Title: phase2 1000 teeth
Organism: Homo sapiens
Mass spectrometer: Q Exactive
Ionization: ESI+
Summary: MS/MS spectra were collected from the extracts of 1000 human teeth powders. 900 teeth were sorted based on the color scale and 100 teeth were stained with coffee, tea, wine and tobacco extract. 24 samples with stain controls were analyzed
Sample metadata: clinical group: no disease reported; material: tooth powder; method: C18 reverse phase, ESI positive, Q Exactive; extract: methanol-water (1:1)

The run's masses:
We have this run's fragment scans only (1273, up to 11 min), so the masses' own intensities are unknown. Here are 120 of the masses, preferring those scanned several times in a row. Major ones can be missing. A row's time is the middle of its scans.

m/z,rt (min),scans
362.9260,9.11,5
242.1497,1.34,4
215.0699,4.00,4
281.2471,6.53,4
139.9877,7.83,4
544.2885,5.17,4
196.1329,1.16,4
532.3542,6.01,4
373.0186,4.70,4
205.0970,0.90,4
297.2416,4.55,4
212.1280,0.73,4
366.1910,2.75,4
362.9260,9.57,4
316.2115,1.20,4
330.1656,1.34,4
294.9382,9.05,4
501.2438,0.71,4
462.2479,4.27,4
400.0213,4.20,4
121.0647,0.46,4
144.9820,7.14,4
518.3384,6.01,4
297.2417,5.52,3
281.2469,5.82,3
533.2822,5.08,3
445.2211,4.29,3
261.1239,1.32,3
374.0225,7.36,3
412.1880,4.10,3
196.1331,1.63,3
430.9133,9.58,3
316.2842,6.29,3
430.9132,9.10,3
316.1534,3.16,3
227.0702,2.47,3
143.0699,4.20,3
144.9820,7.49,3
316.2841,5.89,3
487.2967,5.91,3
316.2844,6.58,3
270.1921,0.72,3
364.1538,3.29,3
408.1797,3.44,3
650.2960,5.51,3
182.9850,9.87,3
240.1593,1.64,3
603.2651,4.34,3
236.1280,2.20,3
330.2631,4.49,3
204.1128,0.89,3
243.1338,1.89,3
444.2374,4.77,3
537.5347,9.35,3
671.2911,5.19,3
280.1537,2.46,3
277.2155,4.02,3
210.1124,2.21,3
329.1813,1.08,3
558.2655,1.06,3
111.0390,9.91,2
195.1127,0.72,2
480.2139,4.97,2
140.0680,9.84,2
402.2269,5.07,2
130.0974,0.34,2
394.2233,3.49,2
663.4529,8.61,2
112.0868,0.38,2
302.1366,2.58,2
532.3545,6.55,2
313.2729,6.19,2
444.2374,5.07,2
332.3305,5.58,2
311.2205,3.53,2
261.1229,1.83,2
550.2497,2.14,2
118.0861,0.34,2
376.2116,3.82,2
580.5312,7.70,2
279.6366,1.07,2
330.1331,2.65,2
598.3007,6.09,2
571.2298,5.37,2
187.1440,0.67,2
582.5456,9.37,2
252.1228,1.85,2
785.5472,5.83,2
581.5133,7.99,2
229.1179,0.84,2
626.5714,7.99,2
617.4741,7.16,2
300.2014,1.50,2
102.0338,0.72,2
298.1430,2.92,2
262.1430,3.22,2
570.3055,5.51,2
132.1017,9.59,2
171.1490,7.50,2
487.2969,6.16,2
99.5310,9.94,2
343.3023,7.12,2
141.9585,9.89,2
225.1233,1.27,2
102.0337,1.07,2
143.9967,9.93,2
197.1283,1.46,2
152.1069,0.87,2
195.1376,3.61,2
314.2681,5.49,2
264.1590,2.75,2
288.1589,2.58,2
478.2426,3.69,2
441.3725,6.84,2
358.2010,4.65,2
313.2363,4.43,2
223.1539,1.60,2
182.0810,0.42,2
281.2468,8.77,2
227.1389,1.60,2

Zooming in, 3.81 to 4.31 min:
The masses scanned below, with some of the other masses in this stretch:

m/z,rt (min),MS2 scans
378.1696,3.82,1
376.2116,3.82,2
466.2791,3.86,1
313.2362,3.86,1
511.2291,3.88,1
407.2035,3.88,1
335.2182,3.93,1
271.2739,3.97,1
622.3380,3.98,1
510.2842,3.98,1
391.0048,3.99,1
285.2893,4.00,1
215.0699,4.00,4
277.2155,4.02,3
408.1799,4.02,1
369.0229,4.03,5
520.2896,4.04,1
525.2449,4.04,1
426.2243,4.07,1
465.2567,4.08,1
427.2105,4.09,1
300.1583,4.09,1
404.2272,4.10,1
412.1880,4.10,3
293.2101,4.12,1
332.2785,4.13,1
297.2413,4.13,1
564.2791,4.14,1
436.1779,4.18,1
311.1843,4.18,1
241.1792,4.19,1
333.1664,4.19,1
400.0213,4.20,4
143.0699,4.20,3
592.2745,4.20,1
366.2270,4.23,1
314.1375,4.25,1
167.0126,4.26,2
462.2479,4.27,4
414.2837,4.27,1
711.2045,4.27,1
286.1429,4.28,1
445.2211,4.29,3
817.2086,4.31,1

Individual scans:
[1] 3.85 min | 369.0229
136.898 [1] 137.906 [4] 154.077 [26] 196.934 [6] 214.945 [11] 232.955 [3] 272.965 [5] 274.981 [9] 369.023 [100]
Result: Likely inorganic or metal-containing ion.

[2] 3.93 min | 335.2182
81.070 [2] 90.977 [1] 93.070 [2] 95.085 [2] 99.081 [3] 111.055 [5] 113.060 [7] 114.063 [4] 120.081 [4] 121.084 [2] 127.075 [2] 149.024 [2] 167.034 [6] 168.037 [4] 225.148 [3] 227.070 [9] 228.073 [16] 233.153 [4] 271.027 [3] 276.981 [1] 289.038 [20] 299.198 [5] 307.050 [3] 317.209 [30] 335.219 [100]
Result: Neutral losses: H2O to 317.209, 2 H2O to 299.198. Fragments with one fitting formula: 127.075 C7H11O2+, 120.081 C8H10N+, 113.060 C6H9O2+, 111.055 C5H7N2O+, 99.081 C6H11O+, 95.085 C7H11+, 93.070 C7H9+, 81.070 C6H9+. No formula scored well. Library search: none.

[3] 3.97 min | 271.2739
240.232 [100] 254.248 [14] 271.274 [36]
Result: Tentatively N-[3-(methylamino)propyl]dodecanamide, CCCCCCCCCCCC(=O)NCCCNC or a related isomer (C16H34N2O, [M+H]+).
Peak formulas, by exact mass:
271.274: precursor
254.248: C16H32NO+
240.232: C15H30NO+

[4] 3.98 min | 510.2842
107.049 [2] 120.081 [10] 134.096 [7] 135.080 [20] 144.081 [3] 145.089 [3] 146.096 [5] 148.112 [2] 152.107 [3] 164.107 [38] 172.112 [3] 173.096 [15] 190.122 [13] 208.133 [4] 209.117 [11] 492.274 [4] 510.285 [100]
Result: Ion formula C30H40NO6+; adduct and structure open. Class: Benzene and substituted derivatives.
Peak formulas, by exact mass:
510.285: precursor
492.274: C30H38NO5+
209.117: C12H17O3+
208.133: C12H18NO2+
190.122: C12H16NO+
173.096: C12H13O+
172.112: C12H14N+
164.107: C10H14NO+
152.107: C9H14NO+
148.112: C10H14N+
146.096: C10H12N+
144.081: C10H10N+
135.080: C9H11O+
134.096: C9H12N+
120.081: C8H10N+
107.049: C7H7O+

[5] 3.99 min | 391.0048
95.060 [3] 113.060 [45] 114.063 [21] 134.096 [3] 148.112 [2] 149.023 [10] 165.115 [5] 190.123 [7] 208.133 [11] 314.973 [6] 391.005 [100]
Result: Fragments with one fitting formula: 134.096 C9H12N+, 113.060 C6H9O2+, 95.060 C5H7N2+. No formula scored well. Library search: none.

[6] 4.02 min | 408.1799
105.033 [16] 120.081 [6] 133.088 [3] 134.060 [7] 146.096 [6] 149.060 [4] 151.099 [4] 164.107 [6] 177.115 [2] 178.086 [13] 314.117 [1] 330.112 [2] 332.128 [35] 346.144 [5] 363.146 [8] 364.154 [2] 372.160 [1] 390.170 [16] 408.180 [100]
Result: Likely formula C24H25NO5 ([M+H]+, ion C24H26NO5+). Class: Benzene and substituted derivatives.
Peak formulas, by exact mass:
408.180: precursor
390.170: C24H24NO4+
372.160: C24H22NO3+
364.154: C22H22NO4+
363.146: C22H21NO4+•
346.144: C22H20NO3+
332.128: C21H18NO3+
330.112: C21H16NO3+
314.117: C21H16NO2+
178.086: C10H12NO2+
164.107: C10H14NO+
151.099: C9H13NO+•
149.060: C9H9O2+
146.096: C10H12N+
134.060: C8H8NO+
120.081: C8H10N+
105.033: C7H5O+

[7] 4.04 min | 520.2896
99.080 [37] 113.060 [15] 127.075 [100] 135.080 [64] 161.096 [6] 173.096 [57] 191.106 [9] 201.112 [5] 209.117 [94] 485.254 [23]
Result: Likely formula C28H38O8 ([M+NH4]+, ion C28H42NO8+). Class: Benzene and substituted derivatives.
Peak formulas, by exact mass:
485.254: C28H37O7+
209.117: C12H17O3+
201.112: C10H17O4+
191.106: C12H15O2+
173.096: C12H13O+
161.096: C11H13O+
135.080: C9H11O+
127.075: C7H11O2+
113.060: C6H9O2+
99.080: C6H11O+

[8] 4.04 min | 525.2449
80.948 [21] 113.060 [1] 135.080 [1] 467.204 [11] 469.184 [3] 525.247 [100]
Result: Appears at about the same time as scan 7, and together they fit one molecule, C28H38O8, as [M+NH4]+ there and [M+Na]+ here. So this ion is probably C28H38NaO8+.

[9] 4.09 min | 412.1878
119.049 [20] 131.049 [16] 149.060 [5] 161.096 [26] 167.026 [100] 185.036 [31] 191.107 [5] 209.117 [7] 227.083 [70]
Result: Likely formula C21H27ClO5 ([M+NH4]+, ion C21H31ClNO5+).
Peak formulas, by exact mass:
227.083: C12H16ClO2+
209.117: C12H17O3+
191.107: C12H15O2+
185.036: C9H10ClO2+
167.026: C9H8ClO+
161.096: C11H13O+
149.060: C9H9O2+
131.049: C9H7O+
119.049: C8H7O+
Chance of each structure for C21H27ClO5 [M+NH4]+:
0.21 CC(C)(c1ccc(OCC(O)CO)cc1)c1ccc(OCC(O)CCl)cc1
0.79 other

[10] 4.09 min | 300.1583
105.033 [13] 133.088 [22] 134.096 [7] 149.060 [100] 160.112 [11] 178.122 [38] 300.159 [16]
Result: Likely formula C18H21NO3 ([M+H]+, ion C18H22NO3+). Class: Benzene and substituted derivatives.
Peak formulas, by exact mass:
300.159: precursor
178.122: C11H16NO+
160.112: C11H14N+
149.060: C9H9O2+
134.096: C9H12N+
105.033: C7H5O+
Chance of each structure for C18H21NO3 [M+H]+:
0.12 Cc1cccc(N(CCO)CCOC(=O)c2ccccc2)c1 (in silico)
0.03 Cc1ccc(N(CCO)CCOC(=O)c2ccccc2)cc1 (in silico)
0.85 other

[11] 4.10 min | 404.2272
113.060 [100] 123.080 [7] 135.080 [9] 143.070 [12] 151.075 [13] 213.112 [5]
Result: Likely formula C19H30O8 ([M+NH4]+, ion C19H34NO8+).
Peak formulas, by exact mass:
213.112: C11H17O4+
151.075: C9H11O2+
143.070: C7H11O3+
135.080: C9H11O+
123.080: C8H11O+
113.060: C6H9O2+

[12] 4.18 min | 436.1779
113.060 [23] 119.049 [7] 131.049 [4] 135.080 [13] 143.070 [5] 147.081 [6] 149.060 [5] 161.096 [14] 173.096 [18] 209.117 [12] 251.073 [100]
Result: Formula candidates: C22H30NO6S+ 0.79. Under C22H30NO6S+: fragment formulas: 251.073 C13H15O3S+, 209.117 C12H17O3+, 173.096 C12H13O+, 161.096 C11H13O+, 149.060 C9H9O2+, 147.081 C10H11O+, 143.070 C7H11O3+, 135.080 C9H11O+, 131.049 C9H7O+, 119.049 C8H7O+, 113.060 C6H9O2+. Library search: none.

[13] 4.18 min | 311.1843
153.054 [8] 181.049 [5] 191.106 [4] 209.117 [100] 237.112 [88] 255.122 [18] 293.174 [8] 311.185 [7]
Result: Likely formula C17H26O5 ([M+H]+, ion C17H27O5+).
Peak formulas, by exact mass:
311.185: precursor
293.174: C17H25O4+
255.122: C13H19O5+
237.112: C13H17O4+
209.117: C12H17O3+
191.106: C12H15O2+
181.049: C9H9O4+
153.054: C8H9O3+

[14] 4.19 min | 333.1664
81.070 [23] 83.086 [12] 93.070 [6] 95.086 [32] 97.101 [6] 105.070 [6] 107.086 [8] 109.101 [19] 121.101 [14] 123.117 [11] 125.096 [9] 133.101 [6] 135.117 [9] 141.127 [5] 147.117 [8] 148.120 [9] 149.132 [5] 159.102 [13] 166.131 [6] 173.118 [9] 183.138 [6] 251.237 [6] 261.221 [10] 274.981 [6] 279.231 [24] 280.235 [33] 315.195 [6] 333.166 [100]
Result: Appears at about the same time as scan 13, and the two masses fit one molecule, C17H26O5, as [M+H]+ there and [M+Na]+ here. So this ion is probably C17H26NaO5+.
Peak formulas, by exact mass:
333.166: precursor
183.138: C11H19O2+
173.118: C9H17O3+
159.102: C8H15O3+
149.132: C11H17+
147.117: C11H15+
141.127: C9H17O+
135.117: C10H15+
133.101: C10H13+
125.096: C8H13O+
123.117: C9H15+
121.101: C9H13+
109.101: C8H13+
107.086: C8H11+
105.070: C8H9+
97.101: C7H13+
95.086: C7H11+
93.070: C7H9+
83.086: C6H11+
81.070: C6H9+
Chance of each structure for C17H26O5 [M+Na]+:
0.08 COC1C2=C(C)C(=O)OC2(OC)CC2(O)CCCC(C)C12C
0.04 tert-butyl 2-[2-(2-phenylmethoxyethoxy)ethoxy]acetate, CC(C)(C)OC(=O)COCCOCCOCc1ccccc1
0.88 other

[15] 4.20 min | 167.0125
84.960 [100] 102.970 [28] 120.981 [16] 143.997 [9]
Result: Likely inorganic or metal-containing ion.

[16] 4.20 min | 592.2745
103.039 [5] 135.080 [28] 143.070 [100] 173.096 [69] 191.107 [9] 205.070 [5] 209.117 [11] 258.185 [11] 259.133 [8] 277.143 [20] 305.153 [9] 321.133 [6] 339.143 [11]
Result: Likely formula C30H38O11 ([M+NH4]+, ion C30H42NO11+). Class: Benzene and substituted derivatives.
Peak formulas, by exact mass:
339.143: C17H23O7+
321.133: C17H21O6+
305.153: C21H21O2+
277.143: C16H21O4+
259.133: C16H19O3+
258.185: C17H24NO+
209.117: C12H17O3+
205.070: C8H13O6+
191.107: C12H15O2+
173.096: C12H13O+
143.070: C7H11O3+
135.080: C9H11O+
103.039: C4H7O3+

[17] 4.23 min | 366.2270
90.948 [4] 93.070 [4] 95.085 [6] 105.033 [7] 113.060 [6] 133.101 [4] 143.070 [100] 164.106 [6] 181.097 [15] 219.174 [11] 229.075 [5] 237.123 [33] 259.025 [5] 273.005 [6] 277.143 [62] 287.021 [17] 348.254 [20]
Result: Fragments with one fitting formula: 143.070 C7H11O3+, 113.060 C6H9O2+, 95.085 C7H11+. No formula scored well. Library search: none.

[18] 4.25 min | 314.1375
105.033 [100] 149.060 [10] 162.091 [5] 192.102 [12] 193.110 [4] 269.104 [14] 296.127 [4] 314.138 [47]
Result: Ion formula probably C18H20NO4+.
Peak formulas, by exact mass:
314.138: precursor
296.127: C18H18NO3+
269.104: C16H15NO3+•
192.102: C11H14NO2+
162.091: C10H12NO+
149.060: C9H9O2+
105.033: C7H5O+

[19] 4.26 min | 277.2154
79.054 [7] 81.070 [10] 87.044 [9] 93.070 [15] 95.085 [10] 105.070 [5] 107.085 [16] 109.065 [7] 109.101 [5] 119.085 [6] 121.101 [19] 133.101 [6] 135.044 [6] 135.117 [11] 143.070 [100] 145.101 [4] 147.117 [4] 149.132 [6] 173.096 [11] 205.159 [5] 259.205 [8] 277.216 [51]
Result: Ion formula C18H29O2+; adduct and structure open.

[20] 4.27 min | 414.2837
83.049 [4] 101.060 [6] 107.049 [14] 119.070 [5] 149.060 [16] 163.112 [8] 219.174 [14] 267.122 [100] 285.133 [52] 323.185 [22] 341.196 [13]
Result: Ion formula C22H40NO6+; adduct and structure open. Some main peaks are unassigned, so the spectrum may be mixed.

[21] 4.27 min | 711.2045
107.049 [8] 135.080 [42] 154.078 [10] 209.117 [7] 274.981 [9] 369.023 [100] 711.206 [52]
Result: Fragments with one fitting formula: 135.080 C9H11O+, 107.049 C7H7O+. No formula scored well. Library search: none.

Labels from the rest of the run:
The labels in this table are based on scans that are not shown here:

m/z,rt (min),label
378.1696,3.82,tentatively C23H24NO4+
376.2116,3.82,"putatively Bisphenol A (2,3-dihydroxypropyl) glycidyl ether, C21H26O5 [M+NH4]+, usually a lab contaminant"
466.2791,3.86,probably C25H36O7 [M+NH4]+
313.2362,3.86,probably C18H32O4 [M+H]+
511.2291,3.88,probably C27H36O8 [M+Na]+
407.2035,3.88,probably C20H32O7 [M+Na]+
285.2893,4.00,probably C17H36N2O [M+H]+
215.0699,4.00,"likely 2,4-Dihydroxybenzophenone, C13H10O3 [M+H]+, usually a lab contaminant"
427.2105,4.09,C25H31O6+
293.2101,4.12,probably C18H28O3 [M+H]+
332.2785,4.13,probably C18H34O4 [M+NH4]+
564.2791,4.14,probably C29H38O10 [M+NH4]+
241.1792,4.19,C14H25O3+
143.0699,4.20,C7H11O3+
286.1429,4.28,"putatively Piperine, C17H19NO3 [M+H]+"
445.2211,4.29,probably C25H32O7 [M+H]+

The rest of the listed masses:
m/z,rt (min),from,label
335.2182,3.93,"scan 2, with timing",probably [M+Na]+ of the molecule that gives 313.2362 (C18H32O4)
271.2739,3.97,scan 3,"tentatively N-[3-(methylamino)propyl]dodecanamide or an isomer, C16H34N2O [M+H]+, usually a lab contaminant"
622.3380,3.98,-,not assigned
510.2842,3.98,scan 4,C30H40NO6+
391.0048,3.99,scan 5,not assigned
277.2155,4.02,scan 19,probably C18H29O2+
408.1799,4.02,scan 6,probably C24H25NO5 [M+H]+
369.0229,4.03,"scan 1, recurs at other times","probably an inorganic or metal-containing ion (perhaps background, or a peak's tail)"
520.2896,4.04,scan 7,probably C28H38O8 [M+NH4]+
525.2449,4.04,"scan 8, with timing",probably [M+Na]+ of the molecule that gives 520.2896 (C28H38O8)
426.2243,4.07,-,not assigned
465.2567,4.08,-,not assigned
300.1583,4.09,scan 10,probably C18H21NO3 [M+H]+
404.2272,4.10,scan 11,probably C19H30O8 [M+NH4]+
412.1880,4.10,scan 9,probably C21H27ClO5 [M+NH4]+
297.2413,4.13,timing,probably [M+H-H2O]+ of the molecule that gives 332.2785 (C18H34O4)
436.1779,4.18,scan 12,not assigned
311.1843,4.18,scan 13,probably C17H26O5 [M+H]+
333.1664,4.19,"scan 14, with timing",probably [M+Na]+ of the molecule that gives 311.1843 (C17H26O5)
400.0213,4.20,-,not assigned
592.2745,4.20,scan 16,probably C30H38O11 [M+NH4]+
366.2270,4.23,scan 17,not assigned
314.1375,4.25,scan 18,tentatively C18H20NO4+
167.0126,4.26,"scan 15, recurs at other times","probably an inorganic or metal-containing ion (perhaps background, or a peak's tail)"
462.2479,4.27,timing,probably [M+NH4]+ of the molecule that gives 445.2211 (C25H32O7)
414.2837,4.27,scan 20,probably C22H40NO6+ (the spectrum may be mixed)
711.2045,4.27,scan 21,not assigned
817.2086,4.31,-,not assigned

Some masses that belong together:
- At 3.86 min, 2 masses probably come from one molecule, C18H32O4: 313.2362 [M+H]+ and 335.2182 [M+Na]+.
- At 4.04 min, 2 masses probably come from one molecule, C28H38O8: 520.2896 [M+NH4]+ and 525.2449 [M+Na]+.
- At 4.13 min, 2 masses probably come from one molecule, C18H34O4: 332.2785 [M+NH4]+ and 297.2413 [M+H-H2O]+.
- At 4.18 min, 2 masses probably come from one molecule, C17H26O5: 311.1843 [M+H]+ and 333.1664 [M+Na]+.
- At 4.29 min, 2 masses probably come from one molecule, C25H32O7: 445.2211 [M+H]+ and 462.2479 [M+NH4]+.